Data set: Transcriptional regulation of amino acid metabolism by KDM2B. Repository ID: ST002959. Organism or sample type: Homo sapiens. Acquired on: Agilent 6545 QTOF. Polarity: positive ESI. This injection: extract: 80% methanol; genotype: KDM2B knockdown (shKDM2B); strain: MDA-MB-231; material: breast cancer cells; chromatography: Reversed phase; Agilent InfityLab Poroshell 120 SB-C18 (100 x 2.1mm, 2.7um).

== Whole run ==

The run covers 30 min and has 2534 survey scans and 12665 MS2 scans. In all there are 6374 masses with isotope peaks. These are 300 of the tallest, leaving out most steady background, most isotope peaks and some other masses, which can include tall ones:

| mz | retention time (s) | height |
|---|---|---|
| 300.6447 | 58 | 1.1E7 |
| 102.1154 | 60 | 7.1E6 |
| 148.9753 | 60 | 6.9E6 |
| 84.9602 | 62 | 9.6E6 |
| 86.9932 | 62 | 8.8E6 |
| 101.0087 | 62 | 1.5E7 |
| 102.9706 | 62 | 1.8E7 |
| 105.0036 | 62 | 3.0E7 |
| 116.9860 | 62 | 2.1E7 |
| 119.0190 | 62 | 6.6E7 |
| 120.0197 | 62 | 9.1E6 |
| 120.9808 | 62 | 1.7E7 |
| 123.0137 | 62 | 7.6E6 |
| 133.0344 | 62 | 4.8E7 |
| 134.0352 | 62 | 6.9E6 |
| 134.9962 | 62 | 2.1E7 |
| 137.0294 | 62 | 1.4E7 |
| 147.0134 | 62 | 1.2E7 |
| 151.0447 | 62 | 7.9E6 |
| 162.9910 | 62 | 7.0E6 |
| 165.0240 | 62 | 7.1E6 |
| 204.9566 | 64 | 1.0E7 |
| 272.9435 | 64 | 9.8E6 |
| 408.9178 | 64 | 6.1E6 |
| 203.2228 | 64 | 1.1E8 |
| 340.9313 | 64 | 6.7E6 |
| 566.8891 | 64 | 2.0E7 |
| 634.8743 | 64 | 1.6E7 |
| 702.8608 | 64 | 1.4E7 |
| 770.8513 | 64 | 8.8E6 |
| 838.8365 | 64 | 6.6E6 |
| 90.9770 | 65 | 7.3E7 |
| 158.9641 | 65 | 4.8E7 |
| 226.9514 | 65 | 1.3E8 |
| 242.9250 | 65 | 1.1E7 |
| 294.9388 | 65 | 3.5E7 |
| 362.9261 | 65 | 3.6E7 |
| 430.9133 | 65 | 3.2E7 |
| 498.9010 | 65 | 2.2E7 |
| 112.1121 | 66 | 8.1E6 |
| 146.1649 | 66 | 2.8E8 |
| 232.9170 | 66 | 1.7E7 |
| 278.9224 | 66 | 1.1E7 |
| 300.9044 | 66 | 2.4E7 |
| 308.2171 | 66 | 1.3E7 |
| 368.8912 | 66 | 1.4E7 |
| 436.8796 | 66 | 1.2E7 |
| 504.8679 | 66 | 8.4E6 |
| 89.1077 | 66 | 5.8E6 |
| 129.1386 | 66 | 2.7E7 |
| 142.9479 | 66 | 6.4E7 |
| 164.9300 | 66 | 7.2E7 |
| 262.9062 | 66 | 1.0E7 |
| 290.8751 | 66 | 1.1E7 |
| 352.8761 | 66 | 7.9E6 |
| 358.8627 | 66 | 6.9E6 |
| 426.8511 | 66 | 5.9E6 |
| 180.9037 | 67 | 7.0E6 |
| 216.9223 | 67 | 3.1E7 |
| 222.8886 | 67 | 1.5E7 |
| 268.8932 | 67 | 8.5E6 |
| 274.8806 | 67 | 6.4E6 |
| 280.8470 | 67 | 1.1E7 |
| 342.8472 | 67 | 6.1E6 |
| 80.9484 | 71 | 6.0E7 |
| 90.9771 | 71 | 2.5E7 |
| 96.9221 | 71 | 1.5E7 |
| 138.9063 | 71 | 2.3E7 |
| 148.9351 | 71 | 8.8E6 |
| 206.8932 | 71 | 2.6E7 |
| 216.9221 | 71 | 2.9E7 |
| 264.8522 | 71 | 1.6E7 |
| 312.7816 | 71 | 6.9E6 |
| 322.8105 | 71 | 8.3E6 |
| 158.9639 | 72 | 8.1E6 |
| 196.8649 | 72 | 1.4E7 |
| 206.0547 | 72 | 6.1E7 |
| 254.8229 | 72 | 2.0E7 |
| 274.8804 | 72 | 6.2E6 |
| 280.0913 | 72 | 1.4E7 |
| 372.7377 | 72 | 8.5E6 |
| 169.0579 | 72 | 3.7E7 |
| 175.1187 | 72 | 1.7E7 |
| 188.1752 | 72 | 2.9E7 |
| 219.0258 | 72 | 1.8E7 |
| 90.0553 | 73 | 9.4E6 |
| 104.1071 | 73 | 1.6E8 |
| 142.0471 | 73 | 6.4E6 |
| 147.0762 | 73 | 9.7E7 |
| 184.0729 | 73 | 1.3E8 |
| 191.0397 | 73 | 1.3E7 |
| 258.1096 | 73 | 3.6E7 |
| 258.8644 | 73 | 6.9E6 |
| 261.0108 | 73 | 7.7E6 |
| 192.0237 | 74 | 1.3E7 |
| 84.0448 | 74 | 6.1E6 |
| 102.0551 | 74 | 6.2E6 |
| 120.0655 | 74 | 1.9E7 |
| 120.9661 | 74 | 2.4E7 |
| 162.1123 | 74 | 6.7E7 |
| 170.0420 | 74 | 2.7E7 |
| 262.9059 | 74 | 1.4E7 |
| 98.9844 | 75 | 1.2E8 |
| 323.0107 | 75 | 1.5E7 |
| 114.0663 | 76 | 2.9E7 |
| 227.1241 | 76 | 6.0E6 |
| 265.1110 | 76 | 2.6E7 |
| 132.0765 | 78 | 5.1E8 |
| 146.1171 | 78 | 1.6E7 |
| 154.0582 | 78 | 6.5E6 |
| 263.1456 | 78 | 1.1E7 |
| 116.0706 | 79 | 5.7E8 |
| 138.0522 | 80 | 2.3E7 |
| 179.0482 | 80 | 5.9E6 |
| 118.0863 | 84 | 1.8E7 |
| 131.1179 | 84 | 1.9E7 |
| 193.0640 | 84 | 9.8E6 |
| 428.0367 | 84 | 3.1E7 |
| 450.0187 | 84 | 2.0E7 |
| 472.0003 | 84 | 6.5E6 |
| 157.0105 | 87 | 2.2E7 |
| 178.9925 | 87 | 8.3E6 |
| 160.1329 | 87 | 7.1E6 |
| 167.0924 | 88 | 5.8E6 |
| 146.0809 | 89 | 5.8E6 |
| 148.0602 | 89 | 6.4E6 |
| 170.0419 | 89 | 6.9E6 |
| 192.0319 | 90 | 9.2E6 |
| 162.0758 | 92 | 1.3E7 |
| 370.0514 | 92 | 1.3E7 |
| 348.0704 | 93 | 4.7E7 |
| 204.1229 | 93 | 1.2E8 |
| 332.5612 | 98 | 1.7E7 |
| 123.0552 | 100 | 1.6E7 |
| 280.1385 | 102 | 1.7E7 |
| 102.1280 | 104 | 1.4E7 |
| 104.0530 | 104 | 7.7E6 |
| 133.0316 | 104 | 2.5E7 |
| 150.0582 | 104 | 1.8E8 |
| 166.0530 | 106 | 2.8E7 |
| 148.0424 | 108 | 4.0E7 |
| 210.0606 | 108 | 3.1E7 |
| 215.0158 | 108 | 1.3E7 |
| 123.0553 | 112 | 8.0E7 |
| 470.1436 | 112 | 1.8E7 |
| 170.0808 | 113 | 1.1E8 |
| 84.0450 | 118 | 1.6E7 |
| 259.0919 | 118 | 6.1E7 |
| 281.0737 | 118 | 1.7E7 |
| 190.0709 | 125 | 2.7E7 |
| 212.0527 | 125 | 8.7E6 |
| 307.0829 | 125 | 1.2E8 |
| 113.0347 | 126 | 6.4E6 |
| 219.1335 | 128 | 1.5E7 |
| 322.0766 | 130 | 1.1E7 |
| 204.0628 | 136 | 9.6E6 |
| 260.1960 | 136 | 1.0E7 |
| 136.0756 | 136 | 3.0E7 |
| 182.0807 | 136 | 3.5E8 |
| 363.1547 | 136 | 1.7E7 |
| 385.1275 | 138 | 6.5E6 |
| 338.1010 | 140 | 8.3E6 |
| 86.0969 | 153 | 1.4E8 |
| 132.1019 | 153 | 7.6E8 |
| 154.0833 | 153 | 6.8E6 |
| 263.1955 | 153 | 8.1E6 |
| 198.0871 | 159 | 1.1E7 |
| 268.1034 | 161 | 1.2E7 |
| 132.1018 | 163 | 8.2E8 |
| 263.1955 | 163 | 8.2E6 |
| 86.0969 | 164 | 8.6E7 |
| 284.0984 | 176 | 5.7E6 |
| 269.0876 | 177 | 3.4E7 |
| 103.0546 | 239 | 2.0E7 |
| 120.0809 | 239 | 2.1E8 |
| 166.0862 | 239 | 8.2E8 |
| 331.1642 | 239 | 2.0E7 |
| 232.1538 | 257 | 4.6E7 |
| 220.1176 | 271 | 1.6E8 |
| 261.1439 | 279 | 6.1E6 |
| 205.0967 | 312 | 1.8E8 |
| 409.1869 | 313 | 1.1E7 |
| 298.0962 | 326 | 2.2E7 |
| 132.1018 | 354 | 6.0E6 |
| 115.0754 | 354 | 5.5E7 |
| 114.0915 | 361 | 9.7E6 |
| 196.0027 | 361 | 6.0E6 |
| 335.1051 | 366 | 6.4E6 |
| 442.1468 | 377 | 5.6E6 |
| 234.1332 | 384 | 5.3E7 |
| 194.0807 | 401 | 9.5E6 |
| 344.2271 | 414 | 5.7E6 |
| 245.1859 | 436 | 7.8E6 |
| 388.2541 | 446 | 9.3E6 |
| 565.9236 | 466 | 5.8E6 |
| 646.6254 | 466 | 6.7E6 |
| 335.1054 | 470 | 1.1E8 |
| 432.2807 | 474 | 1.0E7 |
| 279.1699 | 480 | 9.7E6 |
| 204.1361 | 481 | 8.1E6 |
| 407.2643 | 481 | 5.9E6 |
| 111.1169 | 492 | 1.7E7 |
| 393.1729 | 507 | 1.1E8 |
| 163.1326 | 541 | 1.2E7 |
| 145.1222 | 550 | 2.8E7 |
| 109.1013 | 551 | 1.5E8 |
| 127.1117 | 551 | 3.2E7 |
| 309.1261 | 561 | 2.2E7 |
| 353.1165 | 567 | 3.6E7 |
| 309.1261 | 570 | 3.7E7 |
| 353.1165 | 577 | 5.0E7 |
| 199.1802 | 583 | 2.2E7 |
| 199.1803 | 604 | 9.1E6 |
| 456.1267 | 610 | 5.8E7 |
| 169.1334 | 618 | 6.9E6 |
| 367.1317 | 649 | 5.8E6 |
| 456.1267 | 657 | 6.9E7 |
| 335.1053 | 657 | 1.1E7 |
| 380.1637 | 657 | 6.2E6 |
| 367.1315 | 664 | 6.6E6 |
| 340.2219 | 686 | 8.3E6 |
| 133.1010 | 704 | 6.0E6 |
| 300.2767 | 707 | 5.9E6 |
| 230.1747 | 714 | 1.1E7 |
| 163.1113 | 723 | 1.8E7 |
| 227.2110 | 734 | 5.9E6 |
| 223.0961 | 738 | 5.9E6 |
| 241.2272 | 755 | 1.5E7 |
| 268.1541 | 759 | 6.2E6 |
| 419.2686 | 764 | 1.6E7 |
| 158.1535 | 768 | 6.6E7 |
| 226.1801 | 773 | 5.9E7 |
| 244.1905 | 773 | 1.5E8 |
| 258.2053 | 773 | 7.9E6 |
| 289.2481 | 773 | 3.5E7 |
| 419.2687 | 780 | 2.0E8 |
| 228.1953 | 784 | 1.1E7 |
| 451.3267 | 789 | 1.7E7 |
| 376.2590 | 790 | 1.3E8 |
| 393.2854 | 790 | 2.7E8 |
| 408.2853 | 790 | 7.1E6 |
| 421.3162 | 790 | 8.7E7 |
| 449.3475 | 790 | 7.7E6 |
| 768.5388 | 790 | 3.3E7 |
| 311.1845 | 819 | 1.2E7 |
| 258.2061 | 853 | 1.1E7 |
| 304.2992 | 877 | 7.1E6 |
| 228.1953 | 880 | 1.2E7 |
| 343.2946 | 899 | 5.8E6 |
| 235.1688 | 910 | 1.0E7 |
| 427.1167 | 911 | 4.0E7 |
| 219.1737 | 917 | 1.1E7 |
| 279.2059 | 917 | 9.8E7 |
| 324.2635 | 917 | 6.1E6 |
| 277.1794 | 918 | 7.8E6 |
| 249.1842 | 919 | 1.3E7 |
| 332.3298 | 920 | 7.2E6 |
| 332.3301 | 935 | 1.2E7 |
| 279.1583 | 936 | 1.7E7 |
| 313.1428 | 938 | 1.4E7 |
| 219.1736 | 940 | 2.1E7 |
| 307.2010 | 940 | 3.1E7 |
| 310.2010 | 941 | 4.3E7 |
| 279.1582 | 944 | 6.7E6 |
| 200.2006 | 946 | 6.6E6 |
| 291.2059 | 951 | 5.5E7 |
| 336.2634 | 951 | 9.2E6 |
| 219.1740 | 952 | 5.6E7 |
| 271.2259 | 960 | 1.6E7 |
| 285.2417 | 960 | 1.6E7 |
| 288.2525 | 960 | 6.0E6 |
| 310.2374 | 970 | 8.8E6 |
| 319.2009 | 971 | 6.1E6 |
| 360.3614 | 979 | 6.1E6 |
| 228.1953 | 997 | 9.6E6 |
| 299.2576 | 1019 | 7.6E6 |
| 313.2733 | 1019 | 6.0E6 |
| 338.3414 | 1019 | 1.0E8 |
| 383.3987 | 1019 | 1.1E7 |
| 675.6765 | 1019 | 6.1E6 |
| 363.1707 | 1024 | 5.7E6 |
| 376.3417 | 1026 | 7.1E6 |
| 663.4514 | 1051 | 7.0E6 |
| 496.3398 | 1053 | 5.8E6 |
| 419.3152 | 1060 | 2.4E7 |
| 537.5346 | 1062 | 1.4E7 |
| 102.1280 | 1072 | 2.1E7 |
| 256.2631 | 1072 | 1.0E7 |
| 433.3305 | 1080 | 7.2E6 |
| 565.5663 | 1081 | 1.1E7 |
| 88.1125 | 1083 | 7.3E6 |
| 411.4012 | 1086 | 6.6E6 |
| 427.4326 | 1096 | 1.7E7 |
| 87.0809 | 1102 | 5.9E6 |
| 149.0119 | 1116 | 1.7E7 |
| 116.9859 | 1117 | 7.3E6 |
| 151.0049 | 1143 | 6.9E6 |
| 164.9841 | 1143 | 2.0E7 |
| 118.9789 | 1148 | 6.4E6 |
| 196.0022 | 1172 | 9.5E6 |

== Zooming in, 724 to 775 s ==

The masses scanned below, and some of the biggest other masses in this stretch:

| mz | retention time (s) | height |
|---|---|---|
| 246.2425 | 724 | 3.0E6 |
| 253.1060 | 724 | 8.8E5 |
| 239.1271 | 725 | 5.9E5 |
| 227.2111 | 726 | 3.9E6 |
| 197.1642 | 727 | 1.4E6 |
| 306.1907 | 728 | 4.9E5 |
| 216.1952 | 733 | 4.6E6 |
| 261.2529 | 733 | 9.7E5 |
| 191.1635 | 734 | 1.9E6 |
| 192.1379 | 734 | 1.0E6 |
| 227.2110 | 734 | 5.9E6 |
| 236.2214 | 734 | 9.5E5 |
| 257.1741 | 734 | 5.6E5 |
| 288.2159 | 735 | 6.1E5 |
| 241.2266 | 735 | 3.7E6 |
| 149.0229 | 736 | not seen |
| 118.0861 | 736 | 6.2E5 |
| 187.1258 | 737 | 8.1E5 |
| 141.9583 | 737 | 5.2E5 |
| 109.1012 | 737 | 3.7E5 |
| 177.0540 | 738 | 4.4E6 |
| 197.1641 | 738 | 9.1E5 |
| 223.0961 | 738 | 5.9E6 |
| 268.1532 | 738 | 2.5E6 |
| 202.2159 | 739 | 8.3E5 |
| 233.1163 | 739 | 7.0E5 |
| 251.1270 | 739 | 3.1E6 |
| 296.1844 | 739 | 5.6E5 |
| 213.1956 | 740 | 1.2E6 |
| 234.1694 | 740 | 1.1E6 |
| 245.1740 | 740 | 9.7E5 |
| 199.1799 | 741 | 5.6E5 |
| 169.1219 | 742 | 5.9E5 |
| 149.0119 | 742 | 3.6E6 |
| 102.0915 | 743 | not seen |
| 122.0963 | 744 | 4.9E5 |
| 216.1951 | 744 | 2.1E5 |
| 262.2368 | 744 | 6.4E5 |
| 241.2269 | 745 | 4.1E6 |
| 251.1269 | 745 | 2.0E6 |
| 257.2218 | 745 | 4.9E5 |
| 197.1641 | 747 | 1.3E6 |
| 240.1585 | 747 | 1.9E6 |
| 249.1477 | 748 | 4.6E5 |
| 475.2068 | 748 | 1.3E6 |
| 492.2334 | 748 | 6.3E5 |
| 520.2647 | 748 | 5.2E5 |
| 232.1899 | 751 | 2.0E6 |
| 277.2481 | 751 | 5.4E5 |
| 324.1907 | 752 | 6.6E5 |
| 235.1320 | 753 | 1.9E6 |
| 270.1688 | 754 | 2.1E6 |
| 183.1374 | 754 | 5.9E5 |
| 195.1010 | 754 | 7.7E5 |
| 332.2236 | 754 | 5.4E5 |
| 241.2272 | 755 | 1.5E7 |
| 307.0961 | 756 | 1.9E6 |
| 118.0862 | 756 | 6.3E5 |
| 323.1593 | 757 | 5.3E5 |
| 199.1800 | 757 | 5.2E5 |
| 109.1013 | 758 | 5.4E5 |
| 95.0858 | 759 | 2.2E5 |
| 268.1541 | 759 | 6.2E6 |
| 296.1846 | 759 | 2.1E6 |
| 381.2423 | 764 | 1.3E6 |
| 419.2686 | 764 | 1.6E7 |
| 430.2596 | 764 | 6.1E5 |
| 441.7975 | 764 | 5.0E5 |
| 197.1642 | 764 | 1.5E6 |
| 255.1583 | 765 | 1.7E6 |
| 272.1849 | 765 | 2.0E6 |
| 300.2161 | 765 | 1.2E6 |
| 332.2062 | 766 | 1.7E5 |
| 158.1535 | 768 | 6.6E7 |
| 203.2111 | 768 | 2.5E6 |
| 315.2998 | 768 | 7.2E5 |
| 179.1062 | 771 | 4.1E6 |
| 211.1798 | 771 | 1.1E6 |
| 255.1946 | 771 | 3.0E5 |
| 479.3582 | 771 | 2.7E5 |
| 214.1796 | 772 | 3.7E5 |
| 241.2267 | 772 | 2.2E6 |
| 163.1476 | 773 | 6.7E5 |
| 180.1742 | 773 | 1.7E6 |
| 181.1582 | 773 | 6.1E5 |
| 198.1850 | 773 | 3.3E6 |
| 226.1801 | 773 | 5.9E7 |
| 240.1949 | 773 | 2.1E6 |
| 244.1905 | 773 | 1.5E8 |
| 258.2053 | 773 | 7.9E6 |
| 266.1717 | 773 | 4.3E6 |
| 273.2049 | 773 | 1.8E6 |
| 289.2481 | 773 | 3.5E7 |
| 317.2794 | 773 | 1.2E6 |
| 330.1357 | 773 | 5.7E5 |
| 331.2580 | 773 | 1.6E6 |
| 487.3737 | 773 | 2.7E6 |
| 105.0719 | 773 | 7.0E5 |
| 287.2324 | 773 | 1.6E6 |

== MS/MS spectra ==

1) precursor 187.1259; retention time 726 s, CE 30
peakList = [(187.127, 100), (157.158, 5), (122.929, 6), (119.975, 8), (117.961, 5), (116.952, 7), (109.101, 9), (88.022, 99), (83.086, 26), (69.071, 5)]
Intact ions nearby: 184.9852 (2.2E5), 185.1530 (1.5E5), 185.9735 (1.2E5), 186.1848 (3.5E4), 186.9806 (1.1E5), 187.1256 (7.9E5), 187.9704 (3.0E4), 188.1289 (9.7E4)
[M+H]+ of C9H18N2S; best candidate, uncertain: 3-cyclohexyl-1,1-dimethylthiourea, CN(C)C(=S)NC1CCCCC1. (p = 0.60).
Peak formulas, by exact mass:
  69.071: C5H9+
  83.086: C6H11+
  88.022: C3H6NS+
  109.101: C8H13+
  187.127: C9H19N2S+ (precursor)
Structure candidates for C9H18N2S [M+H]+, most likely first:
  3-cyclohexyl-1,1-dimethylthiourea, CN(C)C(=S)NC1CCCCC1, p=60%
  not listed, p=40%

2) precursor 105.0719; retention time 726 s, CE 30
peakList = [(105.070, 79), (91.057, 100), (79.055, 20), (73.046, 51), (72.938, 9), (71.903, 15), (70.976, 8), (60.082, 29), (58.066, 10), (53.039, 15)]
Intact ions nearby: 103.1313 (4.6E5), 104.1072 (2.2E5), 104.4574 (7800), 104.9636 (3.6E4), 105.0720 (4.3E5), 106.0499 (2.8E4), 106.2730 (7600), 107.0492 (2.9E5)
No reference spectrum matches. Formula: undetermined. Neutral losses: CH4O to 73.046. Fragments with one fitting formula: 79.055 C6H7+.

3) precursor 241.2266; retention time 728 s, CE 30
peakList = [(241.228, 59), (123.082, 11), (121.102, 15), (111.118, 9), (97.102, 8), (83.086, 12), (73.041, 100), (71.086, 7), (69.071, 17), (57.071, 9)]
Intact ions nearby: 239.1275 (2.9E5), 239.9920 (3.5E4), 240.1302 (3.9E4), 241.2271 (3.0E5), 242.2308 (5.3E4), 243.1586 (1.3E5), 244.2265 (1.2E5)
Tentative composition C14H29N2O+. (p = 0.89).
Peak formulas, by exact mass:
  57.071: C4H9+
  69.071: C5H9+
  71.086: C5H11+
  73.041: C2H5N2O+
  83.086: C6H11+
  97.102: C7H13+
  111.118: C8H15+
  121.102: C9H13+
  123.082: C8H11O+
  241.228: C14H29N2O+ (precursor)

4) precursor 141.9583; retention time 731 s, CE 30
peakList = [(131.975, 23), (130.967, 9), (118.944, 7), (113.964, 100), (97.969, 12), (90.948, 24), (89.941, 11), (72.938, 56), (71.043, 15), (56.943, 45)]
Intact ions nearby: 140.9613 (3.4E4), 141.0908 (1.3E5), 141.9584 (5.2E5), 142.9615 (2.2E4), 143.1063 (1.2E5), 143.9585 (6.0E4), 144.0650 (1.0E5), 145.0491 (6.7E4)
Likely inorganic or metal-containing ion. (p = 0.80)

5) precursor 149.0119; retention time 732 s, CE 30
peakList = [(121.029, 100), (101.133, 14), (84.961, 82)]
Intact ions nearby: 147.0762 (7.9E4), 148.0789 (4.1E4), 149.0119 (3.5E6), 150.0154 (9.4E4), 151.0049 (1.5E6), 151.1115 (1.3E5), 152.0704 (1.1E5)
Likely inorganic or metal-containing ion. A better scan would help confirm this. (p = 0.78)

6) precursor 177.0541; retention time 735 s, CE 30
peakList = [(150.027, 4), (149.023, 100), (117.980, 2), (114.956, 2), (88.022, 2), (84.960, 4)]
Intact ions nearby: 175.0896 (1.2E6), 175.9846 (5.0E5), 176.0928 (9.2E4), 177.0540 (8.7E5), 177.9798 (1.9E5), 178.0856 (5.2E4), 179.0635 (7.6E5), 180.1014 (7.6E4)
Ion formula C10H9O3+; adduct and structure open. May be an in-source fragment. (p = 0.96).
Peak formulas, by exact mass:
  149.023: C8H5O3+

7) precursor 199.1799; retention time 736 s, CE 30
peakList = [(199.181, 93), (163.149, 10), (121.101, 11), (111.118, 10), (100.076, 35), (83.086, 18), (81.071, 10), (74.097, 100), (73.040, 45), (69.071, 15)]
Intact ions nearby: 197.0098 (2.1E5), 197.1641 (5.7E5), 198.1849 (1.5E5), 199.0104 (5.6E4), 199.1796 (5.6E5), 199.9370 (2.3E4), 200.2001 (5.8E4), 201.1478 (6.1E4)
C11H23N2O+; most likely C11H22N2O as [M+H]+. No structure assigned. (p = 0.90).
Peak formulas, by exact mass:
  69.071: C5H9+
  73.040: C2H5N2O+
  74.097: C4H12N+
  81.071: C6H9+
  83.086: C6H11+
  100.076: C5H10NO+
  111.118: C8H15+
  121.101: C9H13+
  199.181: C11H23N2O+ (precursor)
Structure candidates for C11H22N2O [M+H]+, most likely first:
  3-cyclohexyl-1,1-diethylurea, CCN(CC)C(=O)NC1CCCCC1, p=10%
  not listed, p=90%

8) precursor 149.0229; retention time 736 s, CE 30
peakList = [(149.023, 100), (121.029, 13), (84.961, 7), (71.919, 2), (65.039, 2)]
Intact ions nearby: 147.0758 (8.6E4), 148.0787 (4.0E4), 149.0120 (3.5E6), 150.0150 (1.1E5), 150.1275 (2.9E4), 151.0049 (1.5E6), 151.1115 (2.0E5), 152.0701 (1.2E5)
Ion formula C8H5O3+; adduct and structure open. May be an in-source fragment. (p = 0.99).
Peak formulas, by exact mass:
  65.039: C5H5+
  121.029: C7H5O2+
  149.023: C8H5O3+ (precursor)

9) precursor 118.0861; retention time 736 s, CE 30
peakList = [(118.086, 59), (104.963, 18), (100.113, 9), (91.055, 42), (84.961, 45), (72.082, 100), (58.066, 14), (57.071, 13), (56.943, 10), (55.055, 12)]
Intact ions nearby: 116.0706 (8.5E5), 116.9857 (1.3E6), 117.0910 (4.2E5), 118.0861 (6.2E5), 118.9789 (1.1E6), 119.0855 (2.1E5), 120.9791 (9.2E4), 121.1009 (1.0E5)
Ion formula C5H12NO2+; adduct and structure open. (p = 1.00).
Peak formulas, by exact mass:
  55.055: C4H7+
  57.071: C4H9+
  58.066: C3H8N+
  72.082: C4H10N+
  118.086: C5H12NO2+ (precursor)

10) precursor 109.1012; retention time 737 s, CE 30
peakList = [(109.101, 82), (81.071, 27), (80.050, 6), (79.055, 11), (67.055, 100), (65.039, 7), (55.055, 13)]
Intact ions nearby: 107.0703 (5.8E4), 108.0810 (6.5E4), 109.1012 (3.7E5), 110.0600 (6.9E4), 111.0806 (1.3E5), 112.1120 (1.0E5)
Ion formula C8H13+; adduct and structure open. (p = 1.00).
Peak formulas, by exact mass:
  55.055: C4H7+
  65.039: C5H5+
  67.055: C5H7+
  79.055: C6H7+
  81.071: C6H9+
  109.101: C8H13+ (precursor)

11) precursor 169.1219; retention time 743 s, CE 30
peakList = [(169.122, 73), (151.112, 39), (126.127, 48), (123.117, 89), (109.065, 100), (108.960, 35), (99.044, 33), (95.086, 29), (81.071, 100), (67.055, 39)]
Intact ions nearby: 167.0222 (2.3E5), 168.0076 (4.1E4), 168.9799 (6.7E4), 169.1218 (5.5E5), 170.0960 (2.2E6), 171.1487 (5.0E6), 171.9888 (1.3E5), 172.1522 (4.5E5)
Ion formula C10H17O2+; adduct and structure open. (p = 1.00).
Peak formulas, by exact mass:
  67.055: C5H7+
  81.071: C6H9+
  95.086: C7H11+
  99.044: C5H7O2+
  109.065: C7H9O+
  123.117: C9H15+
  151.112: C10H15O+
  169.122: C10H17O2+ (precursor)

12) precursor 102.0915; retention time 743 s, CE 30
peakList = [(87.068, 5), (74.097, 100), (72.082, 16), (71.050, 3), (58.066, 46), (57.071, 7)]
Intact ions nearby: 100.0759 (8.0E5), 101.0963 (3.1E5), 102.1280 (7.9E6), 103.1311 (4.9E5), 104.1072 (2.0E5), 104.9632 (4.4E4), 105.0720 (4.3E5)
Ion formula C5H12NO+; adduct and structure open. (p = 0.94).
Peak formulas, by exact mass:
  57.071: C4H9+
  58.066: C3H8N+
  72.082: C4H10N+
  74.097: C4H12N+

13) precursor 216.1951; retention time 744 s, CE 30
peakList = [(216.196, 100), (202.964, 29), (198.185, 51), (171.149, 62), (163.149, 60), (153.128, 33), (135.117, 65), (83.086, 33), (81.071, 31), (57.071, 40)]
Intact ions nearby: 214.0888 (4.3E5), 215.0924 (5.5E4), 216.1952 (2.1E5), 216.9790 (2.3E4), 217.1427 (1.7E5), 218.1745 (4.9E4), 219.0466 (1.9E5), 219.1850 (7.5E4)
Ion formula C12H26NO2+; adduct and structure open. (p = 1.00).
Peak formulas, by exact mass:
  57.071: C4H9+
  81.071: C6H9+
  83.086: C6H11+
  135.117: C10H15+
  153.128: C10H17O+
  163.149: C12H19+
  216.196: C12H26NO2+ (precursor)

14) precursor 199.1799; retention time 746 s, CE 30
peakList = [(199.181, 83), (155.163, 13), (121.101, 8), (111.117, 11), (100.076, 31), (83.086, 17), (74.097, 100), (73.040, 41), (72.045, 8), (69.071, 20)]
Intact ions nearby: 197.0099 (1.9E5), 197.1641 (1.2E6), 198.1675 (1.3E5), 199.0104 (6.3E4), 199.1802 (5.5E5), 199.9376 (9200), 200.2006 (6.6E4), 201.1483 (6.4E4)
C11H23N2O+; most likely C11H22N2O as [M+H]+. No structure assigned. (p = 0.90).
Peak formulas, by exact mass:
  69.071: C5H9+
  72.045: C3H6NO+
  73.040: C2H5N2O+
  74.097: C4H12N+
  83.086: C6H11+
  100.076: C5H10NO+
  111.117: C8H15+
  121.101: C9H13+
  199.181: C11H23N2O+ (precursor)
Structure candidates for C11H22N2O [M+H]+, most likely first:
  3-cyclohexyl-1,1-diethylurea, CCN(CC)C(=O)NC1CCCCC1, p=10%
  not listed, p=90%

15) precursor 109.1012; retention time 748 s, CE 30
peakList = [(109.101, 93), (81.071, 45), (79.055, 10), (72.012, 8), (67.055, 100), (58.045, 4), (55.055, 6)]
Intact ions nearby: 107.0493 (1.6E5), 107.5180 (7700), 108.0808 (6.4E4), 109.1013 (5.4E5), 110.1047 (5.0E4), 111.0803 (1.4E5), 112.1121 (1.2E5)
Ion formula C8H13+; adduct and structure open. (p = 1.00).
Peak formulas, by exact mass:
  55.055: C4H7+
  67.055: C5H7+
  79.055: C6H7+
  81.071: C6H9+
  109.101: C8H13+ (precursor)

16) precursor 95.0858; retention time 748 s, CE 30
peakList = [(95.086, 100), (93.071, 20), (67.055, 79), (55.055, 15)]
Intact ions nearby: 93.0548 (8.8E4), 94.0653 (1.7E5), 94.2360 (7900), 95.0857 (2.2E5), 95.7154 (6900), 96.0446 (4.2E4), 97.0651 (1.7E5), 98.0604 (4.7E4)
Ion formula C7H11+; adduct and structure open. (p = 0.99).
Peak formulas, by exact mass:
  55.055: C4H7+
  67.055: C5H7+
  95.086: C7H11+ (precursor)

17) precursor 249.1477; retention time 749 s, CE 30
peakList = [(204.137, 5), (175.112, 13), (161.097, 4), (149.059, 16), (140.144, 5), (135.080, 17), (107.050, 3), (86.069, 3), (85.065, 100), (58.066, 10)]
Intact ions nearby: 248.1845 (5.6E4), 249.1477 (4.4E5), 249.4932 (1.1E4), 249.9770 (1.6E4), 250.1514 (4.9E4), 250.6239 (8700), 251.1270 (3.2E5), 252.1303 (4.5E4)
Ion formula C15H21O3+; adduct and structure open. (p = 1.00).
Peak formulas, by exact mass:
  85.065: C5H9O+
  135.080: C9H11O+
  149.059: C9H9O2+
  161.097: C11H13O+
  175.112: C12H15O+
Structure candidates for C15H20O3 [M+H]+, most likely first:
  1-(4-ethoxyphenyl)-2-(1-methoxycyclobutyl)ethanone, CCOc1ccc(C(=O)CC2(OC)CCC2)cc1, p=8%
  1-(4-ethoxyphenyl)-2-(oxan-2-yl)ethanone, CCOc1ccc(C(=O)CC2CCCCO2)cc1, p=5%
  not listed, p=87%

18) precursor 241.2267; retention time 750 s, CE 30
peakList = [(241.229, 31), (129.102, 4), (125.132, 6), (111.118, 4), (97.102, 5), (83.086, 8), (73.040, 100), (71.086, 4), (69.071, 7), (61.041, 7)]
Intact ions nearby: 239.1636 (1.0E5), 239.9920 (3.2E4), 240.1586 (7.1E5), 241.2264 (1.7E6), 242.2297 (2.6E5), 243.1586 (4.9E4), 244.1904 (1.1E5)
C14H29N2O+; most likely C14H28N2O as [M+H]+. No structure assigned. (p = 0.89).
Peak formulas, by exact mass:
  69.071: C5H9+
  73.040: C2H5N2O+
  83.086: C6H11+
  97.102: C7H13+
  111.118: C8H15+
  125.132: C9H17+
  129.102: C6H13N2O+
  241.229: C14H29N2O+ (precursor)
Structure candidates for C14H28N2O [M+H]+, most likely first:
  4-undecylimidazolidin-2-one, CCCCCCCCCCCC1CNC(=O)N1, p=8%
  5,5-dipentyl-1,3-diazinan-2-one, CCCCCC1(CCCCC)CNC(=O)NC1, p=7%
  4,5,6-tri(propan-2-yl)-1,3-diazepan-2-one, CC(C)C1CNC(=O)NC(C(C)C)C1C(C)C, p=4%
  CCCCCC1(CCCCC)CCNC(=O)N1 (in silico), p=3%
  not listed, p=78%

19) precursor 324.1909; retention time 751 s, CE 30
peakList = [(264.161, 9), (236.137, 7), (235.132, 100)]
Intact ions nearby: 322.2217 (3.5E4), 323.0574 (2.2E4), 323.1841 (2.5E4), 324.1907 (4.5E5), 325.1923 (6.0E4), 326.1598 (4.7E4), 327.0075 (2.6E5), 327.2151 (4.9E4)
Ion C16H26N3O4+; neutral C16H25N3O4, RDBE 6; structure open.
Peak formulas, by exact mass:
  235.132: C12H17N3O2+•
  264.161: C15H22NO3+

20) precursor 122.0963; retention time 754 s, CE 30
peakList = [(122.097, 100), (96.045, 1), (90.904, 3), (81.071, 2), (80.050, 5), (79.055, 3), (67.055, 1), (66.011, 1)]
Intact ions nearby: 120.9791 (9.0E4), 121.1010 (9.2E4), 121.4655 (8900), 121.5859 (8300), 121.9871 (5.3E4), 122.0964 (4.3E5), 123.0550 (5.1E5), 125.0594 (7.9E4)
Ion formula C8H12N+; adduct and structure open. (p = 0.99).
Peak formulas, by exact mass:
  67.055: C5H7+
  79.055: C6H7+
  80.050: C5H6N+
  81.071: C6H9+
  122.097: C8H12N+ (precursor)

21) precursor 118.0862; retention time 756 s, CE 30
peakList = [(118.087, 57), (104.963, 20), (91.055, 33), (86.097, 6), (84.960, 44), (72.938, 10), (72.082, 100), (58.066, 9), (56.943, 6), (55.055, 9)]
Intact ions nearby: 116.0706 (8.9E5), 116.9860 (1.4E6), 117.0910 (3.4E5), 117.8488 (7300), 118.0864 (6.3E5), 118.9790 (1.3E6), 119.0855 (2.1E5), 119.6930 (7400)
Ion formula C5H12NO2+; adduct and structure open. (p = 1.00). Likely class: Carboxylic acids and derivatives.
Peak formulas, by exact mass:
  55.055: C4H7+
  58.066: C3H8N+
  72.082: C4H10N+
  118.087: C5H12NO2+ (precursor)

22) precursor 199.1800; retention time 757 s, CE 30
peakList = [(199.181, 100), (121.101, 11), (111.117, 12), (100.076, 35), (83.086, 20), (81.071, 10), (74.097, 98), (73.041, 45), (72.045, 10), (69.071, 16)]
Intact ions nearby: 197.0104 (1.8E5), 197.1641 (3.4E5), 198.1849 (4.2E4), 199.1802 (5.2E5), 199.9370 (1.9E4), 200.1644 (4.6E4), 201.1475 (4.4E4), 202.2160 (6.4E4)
C11H23N2O+; most likely C11H22N2O as [M+H]+. No structure assigned. (p = 0.91).
Peak formulas, by exact mass:
  69.071: C5H9+
  72.045: C3H6NO+
  73.041: C2H5N2O+
  74.097: C4H12N+
  81.071: C6H9+
  83.086: C6H11+
  100.076: C5H10NO+
  111.117: C8H15+
  199.181: C11H23N2O+ (precursor)
Structure candidates for C11H22N2O [M+H]+, most likely first:
  3-cyclohexyl-1,1-diethylurea, CCN(CC)C(=O)NC1CCCCC1, p=10%
  not listed, p=90%

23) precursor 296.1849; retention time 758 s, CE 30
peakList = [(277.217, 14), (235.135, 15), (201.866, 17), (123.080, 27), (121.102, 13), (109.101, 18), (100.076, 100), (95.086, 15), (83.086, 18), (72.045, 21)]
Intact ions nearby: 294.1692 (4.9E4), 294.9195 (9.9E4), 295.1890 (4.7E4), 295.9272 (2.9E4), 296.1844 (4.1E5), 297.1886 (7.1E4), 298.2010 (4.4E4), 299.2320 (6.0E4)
Ion formula C16H26NO4+; adduct and structure open. (p = 0.98).
Peak formulas, by exact mass:
  83.086: C6H11+
  95.086: C7H11+
  109.101: C8H13+
  121.102: C9H13+
  123.080: C8H11O+

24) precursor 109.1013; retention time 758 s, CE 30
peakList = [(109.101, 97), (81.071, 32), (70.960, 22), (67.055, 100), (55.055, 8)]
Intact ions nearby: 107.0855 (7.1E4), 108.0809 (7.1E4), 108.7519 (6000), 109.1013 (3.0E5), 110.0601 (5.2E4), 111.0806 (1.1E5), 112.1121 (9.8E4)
Ion formula C8H13+; adduct and structure open. (p = 1.00).
Peak formulas, by exact mass:
  55.055: C4H7+
  67.055: C5H7+
  81.071: C6H9+
  109.101: C8H13+ (precursor)

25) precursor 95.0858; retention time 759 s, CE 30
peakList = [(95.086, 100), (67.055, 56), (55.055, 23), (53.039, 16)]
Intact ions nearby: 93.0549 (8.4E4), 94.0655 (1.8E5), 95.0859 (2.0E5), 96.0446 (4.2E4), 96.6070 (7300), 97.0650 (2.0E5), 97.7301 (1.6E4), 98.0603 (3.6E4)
Ion formula C7H11+; adduct and structure open. (p = 1.00).
Peak formulas, by exact mass:
  53.039: C4H5+
  55.055: C4H7+
  67.055: C5H7+
  95.086: C7H11+ (precursor)

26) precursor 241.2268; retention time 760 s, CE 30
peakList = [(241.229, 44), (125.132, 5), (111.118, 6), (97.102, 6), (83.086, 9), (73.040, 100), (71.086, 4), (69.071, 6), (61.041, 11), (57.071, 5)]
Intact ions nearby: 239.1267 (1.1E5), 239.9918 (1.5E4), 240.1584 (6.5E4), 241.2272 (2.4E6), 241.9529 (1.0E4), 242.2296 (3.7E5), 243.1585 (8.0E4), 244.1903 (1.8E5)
C14H29N2O+; most likely C14H28N2O as [M+H]+. No structure assigned. (p = 0.89).
Peak formulas, by exact mass:
  57.071: C4H9+
  69.071: C5H9+
  73.040: C2H5N2O+
  83.086: C6H11+
  97.102: C7H13+
  111.118: C8H15+
  125.132: C9H17+
  241.229: C14H29N2O+ (precursor)
Structure candidates for C14H28N2O [M+H]+, most likely first:
  4-undecylimidazolidin-2-one, CCCCCCCCCCCC1CNC(=O)N1, p=8%
  5,5-dipentyl-1,3-diazinan-2-one, CCCCCC1(CCCCC)CNC(=O)NC1, p=7%
  4,5,6-tri(propan-2-yl)-1,3-diazepan-2-one, CC(C)C1CNC(=O)NC(C(C)C)C1C(C)C, p=4%
  CCCCCC1(CCCCC)CCNC(=O)N1 (in silico), p=3%
  not listed, p=78%

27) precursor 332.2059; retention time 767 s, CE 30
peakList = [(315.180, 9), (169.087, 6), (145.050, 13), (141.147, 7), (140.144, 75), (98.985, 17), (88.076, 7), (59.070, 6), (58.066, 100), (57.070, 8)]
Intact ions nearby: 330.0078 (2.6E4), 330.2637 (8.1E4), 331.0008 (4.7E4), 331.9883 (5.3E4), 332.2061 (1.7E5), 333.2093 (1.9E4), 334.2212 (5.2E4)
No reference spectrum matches. Formula: undetermined. Fragments with one fitting formula: 140.144 C9H18N+, 88.076 C4H10NO+, 57.070 C4H9+.

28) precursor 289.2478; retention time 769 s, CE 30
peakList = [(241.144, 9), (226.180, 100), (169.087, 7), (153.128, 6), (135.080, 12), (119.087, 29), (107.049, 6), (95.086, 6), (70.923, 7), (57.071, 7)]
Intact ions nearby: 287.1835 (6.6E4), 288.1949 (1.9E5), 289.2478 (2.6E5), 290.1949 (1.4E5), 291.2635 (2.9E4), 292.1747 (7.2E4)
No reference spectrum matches. Formula: undetermined.

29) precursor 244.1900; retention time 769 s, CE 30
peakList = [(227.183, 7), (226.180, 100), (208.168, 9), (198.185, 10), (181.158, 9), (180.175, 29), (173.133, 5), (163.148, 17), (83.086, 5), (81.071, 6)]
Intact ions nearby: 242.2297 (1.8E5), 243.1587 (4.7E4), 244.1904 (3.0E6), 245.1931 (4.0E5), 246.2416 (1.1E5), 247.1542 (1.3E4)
C13H26NO3+; most likely C13H25NO3 as [M+H]+. No structure assigned.

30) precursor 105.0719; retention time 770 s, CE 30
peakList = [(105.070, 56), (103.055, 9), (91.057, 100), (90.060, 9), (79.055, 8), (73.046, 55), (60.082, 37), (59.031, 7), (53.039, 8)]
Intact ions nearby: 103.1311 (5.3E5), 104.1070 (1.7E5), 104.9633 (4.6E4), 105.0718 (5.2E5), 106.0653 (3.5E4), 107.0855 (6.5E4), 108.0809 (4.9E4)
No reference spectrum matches. Formula: undetermined. Neutral losses: CH4O to 73.046. Fragments with one fitting formula: 103.055 C8H7+, 79.055 C6H7+.

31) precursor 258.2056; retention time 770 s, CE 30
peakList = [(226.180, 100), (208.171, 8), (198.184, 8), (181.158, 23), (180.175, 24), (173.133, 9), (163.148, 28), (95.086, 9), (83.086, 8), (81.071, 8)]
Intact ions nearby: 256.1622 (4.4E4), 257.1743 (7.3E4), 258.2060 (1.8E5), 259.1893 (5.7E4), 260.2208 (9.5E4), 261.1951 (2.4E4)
C14H28NO3+; most likely C14H27NO3 as [M+H]+. No structure assigned.

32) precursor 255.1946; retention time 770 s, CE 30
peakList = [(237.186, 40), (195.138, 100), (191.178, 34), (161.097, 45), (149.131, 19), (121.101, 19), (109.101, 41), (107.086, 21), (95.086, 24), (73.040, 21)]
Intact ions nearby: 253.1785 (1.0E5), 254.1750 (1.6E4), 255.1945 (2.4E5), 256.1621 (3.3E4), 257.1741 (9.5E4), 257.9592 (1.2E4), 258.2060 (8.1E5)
C15H27O3+; most likely C15H26O3 as [M+H]+. No structure assigned. (p = 0.81).
Peak formulas, by exact mass:
  95.086: C7H11+
  107.086: C8H11+
  109.101: C8H13+
  121.101: C9H13+
  237.186: C15H25O2+

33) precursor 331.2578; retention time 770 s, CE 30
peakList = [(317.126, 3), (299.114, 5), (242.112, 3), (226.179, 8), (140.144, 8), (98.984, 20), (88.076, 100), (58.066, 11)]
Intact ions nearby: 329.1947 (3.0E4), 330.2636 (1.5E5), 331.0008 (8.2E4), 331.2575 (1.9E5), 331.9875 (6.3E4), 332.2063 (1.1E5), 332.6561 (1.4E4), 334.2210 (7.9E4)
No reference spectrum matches. Ranked ion formulas (unconfirmed): C17H35N2O4+, score 0.31. Fragments with one fitting formula: 140.144 C9H18N+, 88.076 C4H10NO+.

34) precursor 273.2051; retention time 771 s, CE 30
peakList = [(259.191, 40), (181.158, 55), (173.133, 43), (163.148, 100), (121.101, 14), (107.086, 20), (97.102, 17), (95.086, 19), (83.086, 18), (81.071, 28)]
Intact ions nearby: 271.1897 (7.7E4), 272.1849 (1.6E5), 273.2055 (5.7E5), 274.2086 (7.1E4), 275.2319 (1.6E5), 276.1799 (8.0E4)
C15H29O4+; most likely C15H28O4 as [M+H]+. No structure assigned. (p = 0.98). Likely class: Fatty Acyls.
Peak formulas, by exact mass:
  81.071: C6H9+
  83.086: C6H11+
  95.086: C7H11+
  97.102: C7H13+
  107.086: C8H11+
  121.101: C9H13+
  163.148: C12H19+
  173.133: C13H17+
  259.191: C14H27O4+
Structure candidates for C15H28O4 [M+H]+, most likely first:
  Dimethyl brassylate, COC(=O)CCCCCCCCCCCC(=O)OC, p=15%
  not listed, p=85%

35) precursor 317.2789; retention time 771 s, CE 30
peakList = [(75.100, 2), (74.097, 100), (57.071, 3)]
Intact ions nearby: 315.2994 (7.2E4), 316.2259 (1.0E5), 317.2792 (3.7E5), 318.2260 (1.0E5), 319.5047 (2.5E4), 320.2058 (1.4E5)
Tentative composition C17H37N2O3+. (p = 0.65).
Peak formulas, by exact mass:
  74.097: C4H12N+

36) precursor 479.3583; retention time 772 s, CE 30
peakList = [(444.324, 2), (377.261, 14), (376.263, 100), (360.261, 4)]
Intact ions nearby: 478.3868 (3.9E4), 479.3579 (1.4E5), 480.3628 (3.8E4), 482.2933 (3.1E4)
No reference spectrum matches. Ranked ion formulas (unconfirmed): C26H47N4O4+, score 0.50.

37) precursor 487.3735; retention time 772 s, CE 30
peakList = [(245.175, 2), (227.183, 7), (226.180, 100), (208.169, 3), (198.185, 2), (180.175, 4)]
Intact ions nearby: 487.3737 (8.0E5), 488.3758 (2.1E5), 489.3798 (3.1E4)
Elutes with scan 29, and the two masses fit one molecule, C13H25NO3, as [M+H]+ there and [2M+H]+ here. The ion is then C26H51N2O6+.

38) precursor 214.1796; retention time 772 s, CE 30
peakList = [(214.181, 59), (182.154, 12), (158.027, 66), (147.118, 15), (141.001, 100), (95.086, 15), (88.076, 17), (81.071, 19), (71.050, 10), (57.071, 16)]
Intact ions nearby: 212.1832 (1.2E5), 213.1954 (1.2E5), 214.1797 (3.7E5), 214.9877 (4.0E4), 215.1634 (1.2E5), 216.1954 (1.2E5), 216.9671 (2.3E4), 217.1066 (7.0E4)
C12H24NO2+; most likely C12H20O2 as [M+NH4]+. No structure assigned. Much of the strong signal is not assigned to this ion.

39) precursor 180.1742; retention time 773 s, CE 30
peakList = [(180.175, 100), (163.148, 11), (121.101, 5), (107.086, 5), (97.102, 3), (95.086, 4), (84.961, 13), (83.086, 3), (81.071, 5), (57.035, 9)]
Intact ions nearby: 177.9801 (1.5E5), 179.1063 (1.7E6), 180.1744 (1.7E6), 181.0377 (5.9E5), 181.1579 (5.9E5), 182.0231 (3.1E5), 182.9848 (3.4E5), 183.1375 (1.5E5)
Elutes with scan 29, which has this ion among its fragments, so it may be a piece broken off in the ion source. Without that clue: Ion formula C12H22N+; adduct and structure open. May be an in-source fragment. (p = 1.00).
Peak formulas, by exact mass:
  81.071: C6H9+
  83.086: C6H11+
  95.086: C7H11+
  97.102: C7H13+
  107.086: C8H11+
  121.101: C9H13+
  163.148: C12H19+
  180.175: C12H22N+ (precursor)

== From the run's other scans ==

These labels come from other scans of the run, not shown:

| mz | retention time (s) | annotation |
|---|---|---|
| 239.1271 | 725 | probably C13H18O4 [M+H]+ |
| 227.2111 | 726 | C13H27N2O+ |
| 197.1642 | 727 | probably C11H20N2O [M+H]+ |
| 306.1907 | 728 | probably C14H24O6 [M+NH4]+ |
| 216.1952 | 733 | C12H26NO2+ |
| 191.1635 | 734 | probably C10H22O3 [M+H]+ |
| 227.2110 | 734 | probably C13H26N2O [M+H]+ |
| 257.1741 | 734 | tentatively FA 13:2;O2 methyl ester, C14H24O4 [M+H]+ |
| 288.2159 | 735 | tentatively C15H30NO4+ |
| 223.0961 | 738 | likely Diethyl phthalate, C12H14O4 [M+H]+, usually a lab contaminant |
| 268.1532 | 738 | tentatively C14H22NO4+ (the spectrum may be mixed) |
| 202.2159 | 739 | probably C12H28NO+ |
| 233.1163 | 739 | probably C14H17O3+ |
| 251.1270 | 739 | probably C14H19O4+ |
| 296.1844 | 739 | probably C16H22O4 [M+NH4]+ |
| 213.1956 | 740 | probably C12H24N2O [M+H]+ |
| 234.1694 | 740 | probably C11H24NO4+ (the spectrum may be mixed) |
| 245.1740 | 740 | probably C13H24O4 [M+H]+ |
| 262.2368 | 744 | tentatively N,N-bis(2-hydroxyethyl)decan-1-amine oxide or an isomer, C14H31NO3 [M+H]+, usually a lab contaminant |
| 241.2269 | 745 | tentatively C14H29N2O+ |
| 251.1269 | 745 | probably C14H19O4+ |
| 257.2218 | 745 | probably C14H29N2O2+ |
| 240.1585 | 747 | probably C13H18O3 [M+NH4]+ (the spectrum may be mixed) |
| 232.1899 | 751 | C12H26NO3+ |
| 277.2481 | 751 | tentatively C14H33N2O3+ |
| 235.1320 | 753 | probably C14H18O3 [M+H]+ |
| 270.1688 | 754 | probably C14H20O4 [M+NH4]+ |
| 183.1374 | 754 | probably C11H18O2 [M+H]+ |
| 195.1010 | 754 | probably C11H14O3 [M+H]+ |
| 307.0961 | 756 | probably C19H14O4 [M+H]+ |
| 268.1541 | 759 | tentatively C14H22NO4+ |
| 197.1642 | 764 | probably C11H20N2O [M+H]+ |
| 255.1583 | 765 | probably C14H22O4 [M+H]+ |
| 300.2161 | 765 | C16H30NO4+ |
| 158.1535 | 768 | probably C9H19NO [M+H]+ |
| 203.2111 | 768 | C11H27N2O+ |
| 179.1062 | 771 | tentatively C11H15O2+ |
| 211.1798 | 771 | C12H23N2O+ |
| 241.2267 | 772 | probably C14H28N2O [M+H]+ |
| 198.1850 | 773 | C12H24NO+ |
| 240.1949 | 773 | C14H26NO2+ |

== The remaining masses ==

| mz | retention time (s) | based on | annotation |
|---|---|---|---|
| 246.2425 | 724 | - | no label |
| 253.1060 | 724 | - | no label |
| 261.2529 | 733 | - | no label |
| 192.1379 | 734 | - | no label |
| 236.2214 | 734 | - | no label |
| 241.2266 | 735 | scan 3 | tentatively C14H29N2O+ |
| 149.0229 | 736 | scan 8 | C8H5O3+ (not in the survey scan, so doubtful) |
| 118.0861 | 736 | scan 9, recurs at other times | C5H12NO2+ (perhaps background, or a peak's tail) |
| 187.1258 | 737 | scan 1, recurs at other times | tentatively 3-cyclohexyl-1,1-dimethylthiourea, C9H18N2S [M+H]+ (perhaps background, or a peak's tail) |
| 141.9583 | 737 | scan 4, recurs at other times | probably an inorganic or metal-containing ion (perhaps background, or a peak's tail) |
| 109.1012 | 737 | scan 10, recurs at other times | C8H13+ (perhaps background, or a peak's tail) |
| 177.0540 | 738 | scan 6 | probably C10H9O3+ |
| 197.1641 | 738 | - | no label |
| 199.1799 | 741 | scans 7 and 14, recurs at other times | probably C11H22N2O [M+H]+ (perhaps background, or a peak's tail) |
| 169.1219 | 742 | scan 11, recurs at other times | C10H17O2+ (perhaps background, or a peak's tail) |
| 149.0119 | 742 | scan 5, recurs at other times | probably an inorganic or metal-containing ion (perhaps background, or a peak's tail) |
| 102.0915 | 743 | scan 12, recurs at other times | C5H12NO+ (not in the survey scan, so doubtful) (perhaps background, or a peak's tail) |
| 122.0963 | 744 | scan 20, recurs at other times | C8H12N+ (perhaps background, or a peak's tail) |
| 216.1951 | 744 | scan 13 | C12H26NO2+ |
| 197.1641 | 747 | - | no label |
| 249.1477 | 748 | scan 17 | C15H21O3+ |
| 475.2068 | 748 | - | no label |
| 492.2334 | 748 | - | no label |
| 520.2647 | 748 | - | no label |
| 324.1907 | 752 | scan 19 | C16H26N3O4+ |
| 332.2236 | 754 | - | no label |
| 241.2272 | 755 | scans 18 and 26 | probably C14H28N2O [M+H]+ |
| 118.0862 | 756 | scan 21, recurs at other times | C5H12NO2+ (perhaps background, or a peak's tail) |
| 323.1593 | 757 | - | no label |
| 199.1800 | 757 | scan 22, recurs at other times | probably C11H22N2O [M+H]+ (perhaps background, or a peak's tail) |
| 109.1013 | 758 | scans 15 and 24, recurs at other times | C8H13+ (perhaps background, or a peak's tail) |
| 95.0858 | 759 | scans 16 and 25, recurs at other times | C7H11+ (perhaps background, or a peak's tail) |
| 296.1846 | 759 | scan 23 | C16H26NO4+ |
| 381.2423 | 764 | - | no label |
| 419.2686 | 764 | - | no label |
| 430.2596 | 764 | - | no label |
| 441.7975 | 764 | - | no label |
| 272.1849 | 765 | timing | probably [M+NH4]+ of the molecule that gives 255.1583 (C14H22O4) |
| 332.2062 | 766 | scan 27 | no label |
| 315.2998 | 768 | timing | probably [2M+H]+ of the molecule that gives 158.1535 (C9H19NO) |
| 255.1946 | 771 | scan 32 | probably C15H26O3 [M+H]+ |
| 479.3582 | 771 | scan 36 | no label |
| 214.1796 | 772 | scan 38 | probably C12H20O2 [M+NH4]+ (the spectrum may be mixed) |
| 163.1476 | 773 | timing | probably an in-source fragment of the molecule that gives 258.2053 (C14H27NO3) |
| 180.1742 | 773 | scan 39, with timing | C12H22N+, probably an in-source fragment of the molecule that gives 244.1905 (C13H25NO3) |
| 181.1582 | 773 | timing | probably an in-source fragment of the molecule that gives 258.2053 (C14H27NO3) |
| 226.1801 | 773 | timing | probably [M+H-H2O]+ of the molecule that gives 244.1905 (C13H25NO3) |
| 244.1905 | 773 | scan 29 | probably C13H25NO3 [M+H]+ |
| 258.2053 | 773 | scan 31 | probably C14H27NO3 [M+H]+ |
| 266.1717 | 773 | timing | probably [M+Na]+ of the molecule that gives 244.1905 (C13H25NO3) |
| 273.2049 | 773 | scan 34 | probably C15H28O4 [M+H]+ |
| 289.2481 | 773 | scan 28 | no label |
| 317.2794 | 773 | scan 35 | tentatively C17H37N2O3+ |
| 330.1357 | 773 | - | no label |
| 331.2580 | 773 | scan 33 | no label |
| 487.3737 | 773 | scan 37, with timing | probably [2M+H]+ of the molecule that gives 244.1905 (C13H25NO3) |
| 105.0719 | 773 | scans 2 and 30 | no label |
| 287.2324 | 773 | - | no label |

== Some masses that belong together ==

- At 765 s, 2 masses probably come from one molecule, C14H22O4: 255.1583 [M+H]+ and 272.1849 [M+NH4]+.
- At 768 s, 2 masses probably come from one molecule, C9H19NO: 158.1535 [M+H]+ and 315.2998 [2M+H]+.
- At 773 s, 5 masses probably come from one molecule, C13H25NO3: 244.1905 [M+H]+, 266.1717 [M+Na]+, 226.1801 [M+H-H2O]+, 487.3737 [2M+H]+ and 180.1742 fragment.
- At 773 s, 3 masses probably come from one molecule, C14H27NO3: 258.2053 [M+H]+, 163.1476 fragment and 181.1582 fragment.